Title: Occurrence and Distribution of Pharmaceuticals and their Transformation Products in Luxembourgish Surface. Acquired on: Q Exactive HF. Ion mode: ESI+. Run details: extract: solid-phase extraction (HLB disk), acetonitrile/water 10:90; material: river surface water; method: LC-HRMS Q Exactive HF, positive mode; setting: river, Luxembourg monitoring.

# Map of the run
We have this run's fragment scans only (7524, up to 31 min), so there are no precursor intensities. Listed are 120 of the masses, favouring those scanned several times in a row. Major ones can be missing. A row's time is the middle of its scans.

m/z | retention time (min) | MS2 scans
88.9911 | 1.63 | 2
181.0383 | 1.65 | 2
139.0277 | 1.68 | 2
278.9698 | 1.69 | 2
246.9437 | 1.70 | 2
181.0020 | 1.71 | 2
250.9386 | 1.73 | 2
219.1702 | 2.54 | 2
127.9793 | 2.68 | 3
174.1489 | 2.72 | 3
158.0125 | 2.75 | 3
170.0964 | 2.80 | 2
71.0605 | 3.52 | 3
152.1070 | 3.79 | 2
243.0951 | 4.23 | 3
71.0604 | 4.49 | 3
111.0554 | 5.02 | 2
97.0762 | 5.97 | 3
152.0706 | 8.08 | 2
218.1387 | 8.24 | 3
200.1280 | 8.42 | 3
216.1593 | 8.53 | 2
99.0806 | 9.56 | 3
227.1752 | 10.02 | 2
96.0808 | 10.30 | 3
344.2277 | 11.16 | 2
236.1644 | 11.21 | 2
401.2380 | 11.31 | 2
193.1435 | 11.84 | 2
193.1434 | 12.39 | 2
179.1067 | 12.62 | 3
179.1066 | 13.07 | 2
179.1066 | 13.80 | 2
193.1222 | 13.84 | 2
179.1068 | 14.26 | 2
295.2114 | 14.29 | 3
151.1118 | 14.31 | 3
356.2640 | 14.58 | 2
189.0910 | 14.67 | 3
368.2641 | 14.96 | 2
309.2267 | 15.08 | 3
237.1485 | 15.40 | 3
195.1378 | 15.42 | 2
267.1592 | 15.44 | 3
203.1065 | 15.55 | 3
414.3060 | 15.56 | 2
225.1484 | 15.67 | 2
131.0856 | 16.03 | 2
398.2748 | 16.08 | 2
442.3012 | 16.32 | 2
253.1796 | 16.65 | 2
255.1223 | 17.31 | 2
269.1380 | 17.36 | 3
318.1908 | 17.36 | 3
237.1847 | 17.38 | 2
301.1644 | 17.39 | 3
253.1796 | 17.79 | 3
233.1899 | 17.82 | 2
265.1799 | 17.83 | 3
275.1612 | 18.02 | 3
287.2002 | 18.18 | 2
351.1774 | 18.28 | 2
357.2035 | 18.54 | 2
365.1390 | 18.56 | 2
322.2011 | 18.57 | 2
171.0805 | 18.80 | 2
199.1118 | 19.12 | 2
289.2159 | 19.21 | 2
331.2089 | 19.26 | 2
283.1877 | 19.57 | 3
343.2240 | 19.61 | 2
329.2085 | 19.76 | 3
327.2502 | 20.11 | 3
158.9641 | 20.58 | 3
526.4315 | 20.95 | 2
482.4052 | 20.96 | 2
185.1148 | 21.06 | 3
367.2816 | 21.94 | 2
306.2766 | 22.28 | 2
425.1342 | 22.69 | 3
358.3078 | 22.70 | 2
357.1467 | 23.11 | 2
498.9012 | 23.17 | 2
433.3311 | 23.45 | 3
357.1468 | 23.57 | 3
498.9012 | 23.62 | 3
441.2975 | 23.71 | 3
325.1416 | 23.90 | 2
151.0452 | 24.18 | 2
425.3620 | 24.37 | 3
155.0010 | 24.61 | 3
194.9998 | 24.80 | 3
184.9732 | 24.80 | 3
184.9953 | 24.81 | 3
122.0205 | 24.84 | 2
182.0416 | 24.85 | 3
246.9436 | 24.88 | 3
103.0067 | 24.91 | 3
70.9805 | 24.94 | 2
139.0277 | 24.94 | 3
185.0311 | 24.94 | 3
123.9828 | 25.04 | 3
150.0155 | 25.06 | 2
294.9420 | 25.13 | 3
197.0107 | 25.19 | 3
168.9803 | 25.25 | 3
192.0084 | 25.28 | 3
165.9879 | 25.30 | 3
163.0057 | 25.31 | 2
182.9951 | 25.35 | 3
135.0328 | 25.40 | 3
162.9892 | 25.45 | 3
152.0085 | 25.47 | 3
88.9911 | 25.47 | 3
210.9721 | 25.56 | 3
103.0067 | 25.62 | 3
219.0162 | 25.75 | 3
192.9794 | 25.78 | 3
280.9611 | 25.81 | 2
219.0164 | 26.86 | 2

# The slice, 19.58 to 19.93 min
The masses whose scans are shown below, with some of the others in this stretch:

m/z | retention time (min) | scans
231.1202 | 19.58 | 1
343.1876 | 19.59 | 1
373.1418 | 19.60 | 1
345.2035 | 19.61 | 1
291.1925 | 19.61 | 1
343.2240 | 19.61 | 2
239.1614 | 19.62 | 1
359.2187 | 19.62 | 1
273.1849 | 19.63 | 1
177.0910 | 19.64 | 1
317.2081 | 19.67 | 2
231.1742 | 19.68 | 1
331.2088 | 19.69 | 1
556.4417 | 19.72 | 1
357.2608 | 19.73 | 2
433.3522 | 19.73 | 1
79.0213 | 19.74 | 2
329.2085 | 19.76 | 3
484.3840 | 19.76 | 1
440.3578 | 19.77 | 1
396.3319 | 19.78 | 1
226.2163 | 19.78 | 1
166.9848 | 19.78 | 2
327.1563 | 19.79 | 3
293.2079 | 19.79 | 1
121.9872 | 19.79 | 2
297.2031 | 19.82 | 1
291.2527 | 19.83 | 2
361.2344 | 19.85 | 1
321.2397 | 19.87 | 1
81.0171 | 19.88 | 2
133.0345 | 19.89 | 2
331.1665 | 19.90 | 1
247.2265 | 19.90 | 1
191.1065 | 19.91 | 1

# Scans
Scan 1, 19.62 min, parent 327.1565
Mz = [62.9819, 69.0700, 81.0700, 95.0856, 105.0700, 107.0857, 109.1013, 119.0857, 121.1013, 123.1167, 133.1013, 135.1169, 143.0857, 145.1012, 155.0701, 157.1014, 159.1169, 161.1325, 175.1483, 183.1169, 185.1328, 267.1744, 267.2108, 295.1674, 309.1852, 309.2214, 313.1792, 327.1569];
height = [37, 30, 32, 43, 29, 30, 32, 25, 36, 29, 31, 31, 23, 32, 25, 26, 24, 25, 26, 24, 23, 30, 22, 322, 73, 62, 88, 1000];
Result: Ion formula probably C18H24NaO4+. This scan alone may not settle the call.

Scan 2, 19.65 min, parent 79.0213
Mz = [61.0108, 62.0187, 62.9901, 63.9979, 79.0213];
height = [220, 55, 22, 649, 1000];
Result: [M+H]+ of C2H6OS: Dimethyl sulfoxide, C[S+](C)[O-].
Possible structures for C2H6OS [M+H]+ (probability):
- Dimethyl sulfoxide, C[S+](C)[O-], p=0.90
- other, p=0.10
Peak formulas, by exact mass:
- 79.0213: C2H7OS+ precursor
- 61.0108: C2H5S+

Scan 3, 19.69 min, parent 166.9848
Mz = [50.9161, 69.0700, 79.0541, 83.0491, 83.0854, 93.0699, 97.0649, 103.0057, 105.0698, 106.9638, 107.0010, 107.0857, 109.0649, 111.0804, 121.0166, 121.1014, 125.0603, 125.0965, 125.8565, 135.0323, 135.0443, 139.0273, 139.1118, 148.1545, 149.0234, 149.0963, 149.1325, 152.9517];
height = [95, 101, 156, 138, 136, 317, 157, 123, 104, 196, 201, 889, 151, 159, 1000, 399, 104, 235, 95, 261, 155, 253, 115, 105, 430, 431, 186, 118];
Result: Reads as inorganic or metal-containing ion. This scan alone may not settle the call.

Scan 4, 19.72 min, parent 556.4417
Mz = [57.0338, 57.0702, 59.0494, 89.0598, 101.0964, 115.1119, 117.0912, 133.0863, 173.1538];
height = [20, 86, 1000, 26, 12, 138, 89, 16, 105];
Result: Likely formula C28H58O9 ([M+NH4]+, ion C28H62NO9+). Class: Organooxygen compounds.
Possible structures for C28H58O9 [M+NH4]+ (probability):
- CCCCOCC(C)OCC(C)OCC(C)OCC(C)OCC(C)OCC(C)OCC(C)OCC(C)O, p=0.49
- CCCCOC(C)COC(C)COC(C)COC(C)COC(C)COC(C)COC(C)COC(C)CO, p=0.08
- other, p=0.43
Peak formulas, by exact mass:
- 173.1538: C10H21O2+
- 117.0912: C6H13O2+
- 115.1119: C7H15O+
- 59.0494: C3H7O+
- 57.0702: C4H9+

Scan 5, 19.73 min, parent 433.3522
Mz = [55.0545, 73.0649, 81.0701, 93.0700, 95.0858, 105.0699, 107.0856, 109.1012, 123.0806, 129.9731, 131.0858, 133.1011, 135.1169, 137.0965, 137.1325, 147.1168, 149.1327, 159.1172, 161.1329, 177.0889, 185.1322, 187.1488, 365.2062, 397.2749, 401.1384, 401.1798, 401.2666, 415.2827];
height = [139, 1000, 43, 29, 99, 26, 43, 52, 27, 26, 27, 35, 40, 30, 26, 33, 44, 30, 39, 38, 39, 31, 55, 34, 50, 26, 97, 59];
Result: Ion formula probably C24H49O6+. This ion alone may not settle the call.
Peak formulas, by exact mass:
- 149.1327: C11H17+
- 109.1012: C8H13+
- 107.0856: C8H11+
- 95.0858: C7H11+
- 81.0701: C6H9+
- 73.0649: C4H9O+
- 55.0545: C4H7+

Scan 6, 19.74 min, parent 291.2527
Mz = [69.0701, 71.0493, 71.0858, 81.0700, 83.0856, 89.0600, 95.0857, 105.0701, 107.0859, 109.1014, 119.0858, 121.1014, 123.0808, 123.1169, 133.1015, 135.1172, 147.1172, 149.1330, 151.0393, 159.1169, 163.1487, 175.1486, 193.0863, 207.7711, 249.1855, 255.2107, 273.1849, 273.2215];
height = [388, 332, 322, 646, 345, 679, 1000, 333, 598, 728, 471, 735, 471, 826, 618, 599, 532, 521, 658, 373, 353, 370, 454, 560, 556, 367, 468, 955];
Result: Likely formula C16H34O4 ([M+H]+, ion C16H35O4+). This scan alone may not settle the call.
Possible structures for C16H34O4 [M+H]+ (probability):
- 2-[2-(2-decoxyethoxy)ethoxy]ethanol, CCCCCCCCCCOCCOCCOCCO, p=0.25
- other, p=0.75
Peak formulas, by exact mass:
- 175.1486: C13H19+
- 149.1330: C11H17+
- 147.1172: C11H15+
- 135.1172: C10H15+
- 133.1015: C10H13+
- 123.1169: C9H15+
- 123.0808: C8H11O+
- 121.1014: C9H13+
- 119.0858: C9H11+
- 109.1014: C8H13+
- 107.0859: C8H11+
- 105.0701: C8H9+
- 95.0857: C7H11+
- 83.0856: C6H11+
- 81.0700: C6H9+
- 71.0858: C5H11+
- 71.0493: C4H7O+
- 69.0701: C5H9+

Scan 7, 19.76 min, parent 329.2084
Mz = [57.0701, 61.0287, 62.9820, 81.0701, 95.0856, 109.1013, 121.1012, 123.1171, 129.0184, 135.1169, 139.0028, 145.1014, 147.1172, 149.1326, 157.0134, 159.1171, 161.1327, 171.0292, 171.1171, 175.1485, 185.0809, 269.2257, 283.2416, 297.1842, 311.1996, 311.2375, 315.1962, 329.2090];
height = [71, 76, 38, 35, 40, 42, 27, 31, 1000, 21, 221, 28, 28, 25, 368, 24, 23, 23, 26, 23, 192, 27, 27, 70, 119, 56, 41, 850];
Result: Elutes with scan 6, and the two masses fit one molecule, C16H34O4, as [M+H]+ there and [M+K]+ here. Going by this scan only: Ion formula probably C19H30NaO3+. May be an in-source fragment.

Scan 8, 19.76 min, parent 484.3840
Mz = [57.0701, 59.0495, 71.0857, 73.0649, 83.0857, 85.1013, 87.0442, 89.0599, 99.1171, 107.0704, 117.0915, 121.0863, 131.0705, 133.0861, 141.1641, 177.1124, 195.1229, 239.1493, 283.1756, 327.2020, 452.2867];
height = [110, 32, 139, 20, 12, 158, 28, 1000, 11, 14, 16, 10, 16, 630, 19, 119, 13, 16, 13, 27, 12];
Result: [M+NH4]+ of C24H50O8; a weak lead is CCCCCCCCCCOCCOCCOCCOCCOCCOCCOCCO or something close to it. Class: Organooxygen compounds.
Peak formulas, by exact mass:
- 177.1124: C8H17O4+
- 133.0861: C6H13O3+
- 89.0599: C4H9O2+
- 85.1013: C6H13+
- 71.0857: C5H11+
- 57.0701: C4H9+

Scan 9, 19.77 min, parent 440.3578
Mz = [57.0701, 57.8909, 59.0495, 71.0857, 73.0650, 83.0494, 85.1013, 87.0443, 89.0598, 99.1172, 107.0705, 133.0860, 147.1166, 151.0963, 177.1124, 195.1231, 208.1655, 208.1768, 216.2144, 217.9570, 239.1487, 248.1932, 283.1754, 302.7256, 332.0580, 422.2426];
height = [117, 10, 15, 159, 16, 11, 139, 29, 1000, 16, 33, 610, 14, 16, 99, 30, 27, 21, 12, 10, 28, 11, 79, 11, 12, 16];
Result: [M+NH4]+ of C22H46O7; a weak lead is CCCCCCCCCCOCCOCCOCCOCCOCCOCCO or something close to it. Class: Organooxygen compounds.
Peak formulas, by exact mass:
- 283.1754: C12H27O7+
- 177.1124: C8H17O4+
- 133.0860: C6H13O3+
- 89.0598: C4H9O2+
- 85.1013: C6H13+
- 71.0857: C5H11+
- 57.0701: C4H9+

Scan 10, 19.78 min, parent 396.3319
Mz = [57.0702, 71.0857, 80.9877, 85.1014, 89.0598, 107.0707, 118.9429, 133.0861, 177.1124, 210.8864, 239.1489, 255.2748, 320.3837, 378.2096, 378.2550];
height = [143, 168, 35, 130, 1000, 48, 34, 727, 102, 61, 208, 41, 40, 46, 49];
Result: [M+NH4]+ of C20H42O6; a weak lead is 2-[2-[2-[2-(2-decoxyethoxy)ethoxy]ethoxy]ethoxy]ethanol, CCCCCCCCCCOCCOCCOCCOCCOCCO or something close to it. Class: Organooxygen compounds.
Peak formulas, by exact mass:
- 239.1489: C10H23O6+
- 177.1124: C8H17O4+
- 133.0861: C6H13O3+
- 107.0707: C4H11O3+
- 89.0598: C4H9O2+
- 85.1014: C6H13+
- 71.0857: C5H11+
- 57.0702: C4H9+

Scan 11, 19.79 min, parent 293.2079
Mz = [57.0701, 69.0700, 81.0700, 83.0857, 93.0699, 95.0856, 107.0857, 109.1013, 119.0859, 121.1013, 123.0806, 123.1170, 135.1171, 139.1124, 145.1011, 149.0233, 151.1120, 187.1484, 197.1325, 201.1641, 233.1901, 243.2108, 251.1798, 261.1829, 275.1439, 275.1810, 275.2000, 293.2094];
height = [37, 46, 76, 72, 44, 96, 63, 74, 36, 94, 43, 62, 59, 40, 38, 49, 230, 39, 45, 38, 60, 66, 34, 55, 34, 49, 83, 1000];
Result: Neutral losses: CH4O to 261.1829. Fragments with one fitting formula: 139.1124 C9H15O+, 123.1170 C9H15+, 109.1013 C8H13+, 95.0856 C7H11+, 93.0699 C7H9+, 83.0857 C6H11+, 81.0700 C6H9+, 69.0700 C5H9+, 57.0701 C4H9+. Ranked ion formulas (unconfirmed): C13H29N2O5+ 0.16. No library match.

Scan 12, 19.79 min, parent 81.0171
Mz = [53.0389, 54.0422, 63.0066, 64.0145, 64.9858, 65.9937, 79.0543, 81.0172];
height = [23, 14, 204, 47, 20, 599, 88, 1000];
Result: Neutral losses: H2O to 63.0066. No confident formula. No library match.

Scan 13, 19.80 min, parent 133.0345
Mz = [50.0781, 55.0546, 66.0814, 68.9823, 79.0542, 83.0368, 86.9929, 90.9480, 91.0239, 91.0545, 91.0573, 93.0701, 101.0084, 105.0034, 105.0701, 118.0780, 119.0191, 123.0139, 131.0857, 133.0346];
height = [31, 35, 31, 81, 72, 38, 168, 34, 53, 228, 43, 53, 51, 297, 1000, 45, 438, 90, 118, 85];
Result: Reads as magnesium adduct ion (MgC3H9O4+).

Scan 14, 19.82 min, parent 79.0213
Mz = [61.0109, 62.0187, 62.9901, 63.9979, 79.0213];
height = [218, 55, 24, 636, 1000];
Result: [M+H]+ of C2H6OS: Dimethyl sulfoxide, C[S+](C)[O-].
Possible structures for C2H6OS [M+H]+ (probability):
- Dimethyl sulfoxide, C[S+](C)[O-], p=0.90
- other, p=0.10
Peak formulas, by exact mass:
- 79.0213: C2H7OS+ precursor
- 61.0109: C2H5S+

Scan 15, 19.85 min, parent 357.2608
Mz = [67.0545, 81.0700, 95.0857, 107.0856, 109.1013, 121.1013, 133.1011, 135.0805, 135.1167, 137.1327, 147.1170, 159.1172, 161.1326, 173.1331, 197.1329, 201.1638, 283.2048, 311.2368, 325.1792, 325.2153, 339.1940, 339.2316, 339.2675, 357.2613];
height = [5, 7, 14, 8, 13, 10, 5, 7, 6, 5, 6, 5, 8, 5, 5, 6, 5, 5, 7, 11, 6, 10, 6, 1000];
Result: [M+Na]+ of C18H38O5; a weak lead is 2-[2-[2-(2-decoxyethoxy)ethoxy]ethoxy]ethanol, CCCCCCCCCCOCCOCCOCCOCCO or something close to it. Class: Organooxygen compounds. This ion alone may not settle the call.
Peak formulas, by exact mass:
- 357.2613: C18H38NaO5+ precursor
- 201.1638: C15H21+
- 173.1331: C13H17+
- 161.1326: C12H17+
- 159.1172: C12H15+
- 147.1170: C11H15+
- 137.1327: C10H17+
- 135.1167: C10H15+
- 135.0805: C9H11O+
- 133.1011: C10H13+
- 121.1013: C9H13+
- 109.1013: C8H13+
- 107.0856: C8H11+
- 95.0857: C7H11+
- 81.0700: C6H9+
- 67.0545: C5H7+

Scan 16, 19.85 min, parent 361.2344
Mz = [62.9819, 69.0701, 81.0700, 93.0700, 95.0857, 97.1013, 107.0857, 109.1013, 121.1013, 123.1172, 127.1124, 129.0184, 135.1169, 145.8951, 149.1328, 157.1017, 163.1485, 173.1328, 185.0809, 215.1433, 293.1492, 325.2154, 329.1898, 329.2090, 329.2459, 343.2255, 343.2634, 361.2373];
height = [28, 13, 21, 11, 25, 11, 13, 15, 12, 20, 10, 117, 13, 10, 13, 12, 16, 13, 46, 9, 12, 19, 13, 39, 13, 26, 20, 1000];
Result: Ion formula probably C20H34NaO4+.
Possible structures for C20H34O4 [M+Na]+ (probability):
- Nuapapuin a methyl ester, COC(=O)C(C)C1CCC(C)(CCC2=C(C)CCCC2(C)C)OO1, p=0.16
- 8alpha,19-dihydroxylabd-13E-ene-15-oic acid, CC(=CC(=O)O)CCC1C(C)(O)CCC2C(C)(CO)CCCC12C, p=0.04
- CC(=CCO)CCC1C(C)(O)CCC2C(C)(C(=O)O)CCCC12C, p=0.03
- other, p=0.77
Peak formulas, by exact mass:
- 361.2373: C20H34NaO4+ precursor
- 343.2255: C20H32NaO3+
- 329.2090: C19H30NaO3+
- 185.0809: C9H13O4+
- 173.1328: C13H17+
- 163.1485: C12H19+
- 157.1017: C12H13+
- 149.1328: C11H17+
- 135.1169: C10H15+
- 129.0184: C5H5O4+
- 127.1124: C8H15O+
- 123.1172: C9H15+
- 121.1013: C9H13+
- 109.1013: C8H13+
- 107.0857: C8H11+
- 97.1013: C7H13+
- 95.0857: C7H11+
- 93.0700: C7H9+
- 81.0700: C6H9+
- 69.0701: C5H9+

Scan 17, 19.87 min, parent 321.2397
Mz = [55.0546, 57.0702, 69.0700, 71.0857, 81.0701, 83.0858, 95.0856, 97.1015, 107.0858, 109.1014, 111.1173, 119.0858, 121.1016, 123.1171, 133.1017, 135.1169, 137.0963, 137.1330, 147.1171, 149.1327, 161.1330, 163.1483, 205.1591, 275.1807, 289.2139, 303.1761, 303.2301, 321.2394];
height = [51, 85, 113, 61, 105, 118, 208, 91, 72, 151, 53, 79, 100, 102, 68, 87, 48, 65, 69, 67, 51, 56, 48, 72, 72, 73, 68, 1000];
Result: Ion formula probably C18H34NaO3+.
Peak formulas, by exact mass:
- 321.2394: C18H34NaO3+ precursor
- 303.2301: C18H32NaO2+
- 289.2139: C17H30NaO2+
- 163.1483: C12H19+
- 161.1330: C12H17+
- 149.1327: C11H17+
- 147.1171: C11H15+
- 137.1330: C10H17+
- 137.0963: C9H13O+
- 135.1169: C10H15+
- 133.1017: C10H13+
- 123.1171: C9H15+
- 121.1016: C9H13+
- 119.0858: C9H11+
- 111.1173: C8H15+
- 109.1014: C8H13+
- 107.0858: C8H11+
- 97.1015: C7H13+
- 95.0856: C7H11+
- 83.0858: C6H11+
- 81.0701: C6H9+
- 71.0857: C5H11+
- 69.0700: C5H9+
- 57.0702: C4H9+
- 55.0546: C4H7+

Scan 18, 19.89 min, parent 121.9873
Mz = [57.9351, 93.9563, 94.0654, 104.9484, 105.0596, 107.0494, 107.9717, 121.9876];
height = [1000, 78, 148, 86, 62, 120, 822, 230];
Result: Reads as inorganic or metal-containing ion.

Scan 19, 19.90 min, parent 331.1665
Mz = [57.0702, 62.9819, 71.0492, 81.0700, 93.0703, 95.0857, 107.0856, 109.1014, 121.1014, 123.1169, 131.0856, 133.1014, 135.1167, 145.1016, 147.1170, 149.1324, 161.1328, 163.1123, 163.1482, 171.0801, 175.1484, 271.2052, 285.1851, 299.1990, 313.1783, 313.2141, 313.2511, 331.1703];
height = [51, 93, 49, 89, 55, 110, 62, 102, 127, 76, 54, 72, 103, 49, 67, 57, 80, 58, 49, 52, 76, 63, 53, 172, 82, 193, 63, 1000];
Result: Ion formula probably C21H24NaO2+. This ion alone may not settle the call.
Peak formulas, by exact mass:
- 331.1703: C21H24NaO2+ precursor
- 175.1484: C13H19+
- 171.0801: C12H11O+
- 163.1482: C12H19+
- 163.1123: C11H15O+
- 161.1328: C12H17+
- 149.1324: C11H17+
- 147.1170: C11H15+
- 145.1016: C11H13+
- 135.1167: C10H15+
- 133.1014: C10H13+
- 131.0856: C10H11+
- 123.1169: C9H15+
- 121.1014: C9H13+
- 109.1014: C8H13+
- 107.0856: C8H11+
- 95.0857: C7H11+
- 93.0703: C7H9+
- 81.0700: C6H9+
- 71.0492: C4H7O+
- 57.0702: C4H9+

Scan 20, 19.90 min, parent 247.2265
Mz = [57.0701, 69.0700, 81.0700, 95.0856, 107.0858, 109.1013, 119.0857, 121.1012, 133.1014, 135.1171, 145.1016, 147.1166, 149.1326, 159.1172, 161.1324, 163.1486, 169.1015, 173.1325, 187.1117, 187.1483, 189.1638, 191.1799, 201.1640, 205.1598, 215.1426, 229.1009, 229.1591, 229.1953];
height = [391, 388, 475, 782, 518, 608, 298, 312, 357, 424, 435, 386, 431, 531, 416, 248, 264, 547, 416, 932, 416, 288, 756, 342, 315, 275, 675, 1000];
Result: Composition C14H31O3+; not identified further. This scan alone may not settle the call.

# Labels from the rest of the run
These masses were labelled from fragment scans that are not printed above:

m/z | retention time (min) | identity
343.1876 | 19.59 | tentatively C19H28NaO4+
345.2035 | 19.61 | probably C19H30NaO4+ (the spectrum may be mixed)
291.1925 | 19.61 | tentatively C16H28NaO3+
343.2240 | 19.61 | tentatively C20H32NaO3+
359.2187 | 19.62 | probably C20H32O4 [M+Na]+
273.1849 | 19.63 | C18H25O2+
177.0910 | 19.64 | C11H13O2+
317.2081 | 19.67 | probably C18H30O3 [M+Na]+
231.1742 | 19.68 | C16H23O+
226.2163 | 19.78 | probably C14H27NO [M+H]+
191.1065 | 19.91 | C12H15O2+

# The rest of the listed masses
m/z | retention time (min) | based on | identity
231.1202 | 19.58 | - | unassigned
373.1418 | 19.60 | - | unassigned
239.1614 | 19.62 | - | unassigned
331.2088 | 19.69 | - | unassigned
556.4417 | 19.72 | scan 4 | probably C28H58O9 [M+NH4]+
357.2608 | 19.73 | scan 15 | tentatively 2-[2-[2-(2-decoxyethoxy)ethoxy]ethoxy]ethanol or an isomer, C18H38O5 [M+Na]+, usually a lab contaminant
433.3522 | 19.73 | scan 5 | tentatively C24H49O6+
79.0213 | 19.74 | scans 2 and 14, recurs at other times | Dimethyl sulfoxide, C2H6OS [M+H]+, usually a lab contaminant (perhaps background, or a peak's tail)
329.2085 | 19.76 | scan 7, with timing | tentatively C19H30NaO3+, though it may just be [M+K]+ of the molecule that gives 291.2527 (C16H34O4)
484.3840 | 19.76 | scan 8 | tentatively CCCCCCCCCCOCCOCCOCCOCCOCCOCCOCCO or an isomer, C24H50O8 [M+NH4]+, usually a lab contaminant
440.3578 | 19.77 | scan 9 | tentatively CCCCCCCCCCOCCOCCOCCOCCOCCOCCO or an isomer, C22H46O7 [M+NH4]+, usually a lab contaminant
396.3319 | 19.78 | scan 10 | tentatively 2-[2-[2-[2-(2-decoxyethoxy)ethoxy]ethoxy]ethoxy]ethanol or an isomer, C20H42O6 [M+NH4]+, usually a lab contaminant
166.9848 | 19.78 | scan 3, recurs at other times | probably an inorganic or metal-containing ion (perhaps background, or a peak's tail)
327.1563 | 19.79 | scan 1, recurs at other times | tentatively C18H24NaO4+ (perhaps background, or a peak's tail)
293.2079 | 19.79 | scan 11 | unassigned
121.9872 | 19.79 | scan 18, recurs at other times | probably an inorganic or metal-containing ion (perhaps background, or a peak's tail)
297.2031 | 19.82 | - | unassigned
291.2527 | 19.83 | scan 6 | probably C16H34O4 [M+H]+
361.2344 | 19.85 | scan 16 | tentatively C20H34NaO4+
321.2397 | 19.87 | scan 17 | tentatively C18H34NaO3+
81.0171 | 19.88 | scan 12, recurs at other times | unassigned (perhaps background, or a peak's tail)
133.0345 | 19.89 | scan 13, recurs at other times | probably a magnesium adduct ion (perhaps background, or a peak's tail)
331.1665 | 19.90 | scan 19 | tentatively C21H24NaO2+
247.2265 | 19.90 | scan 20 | probably C14H31O3+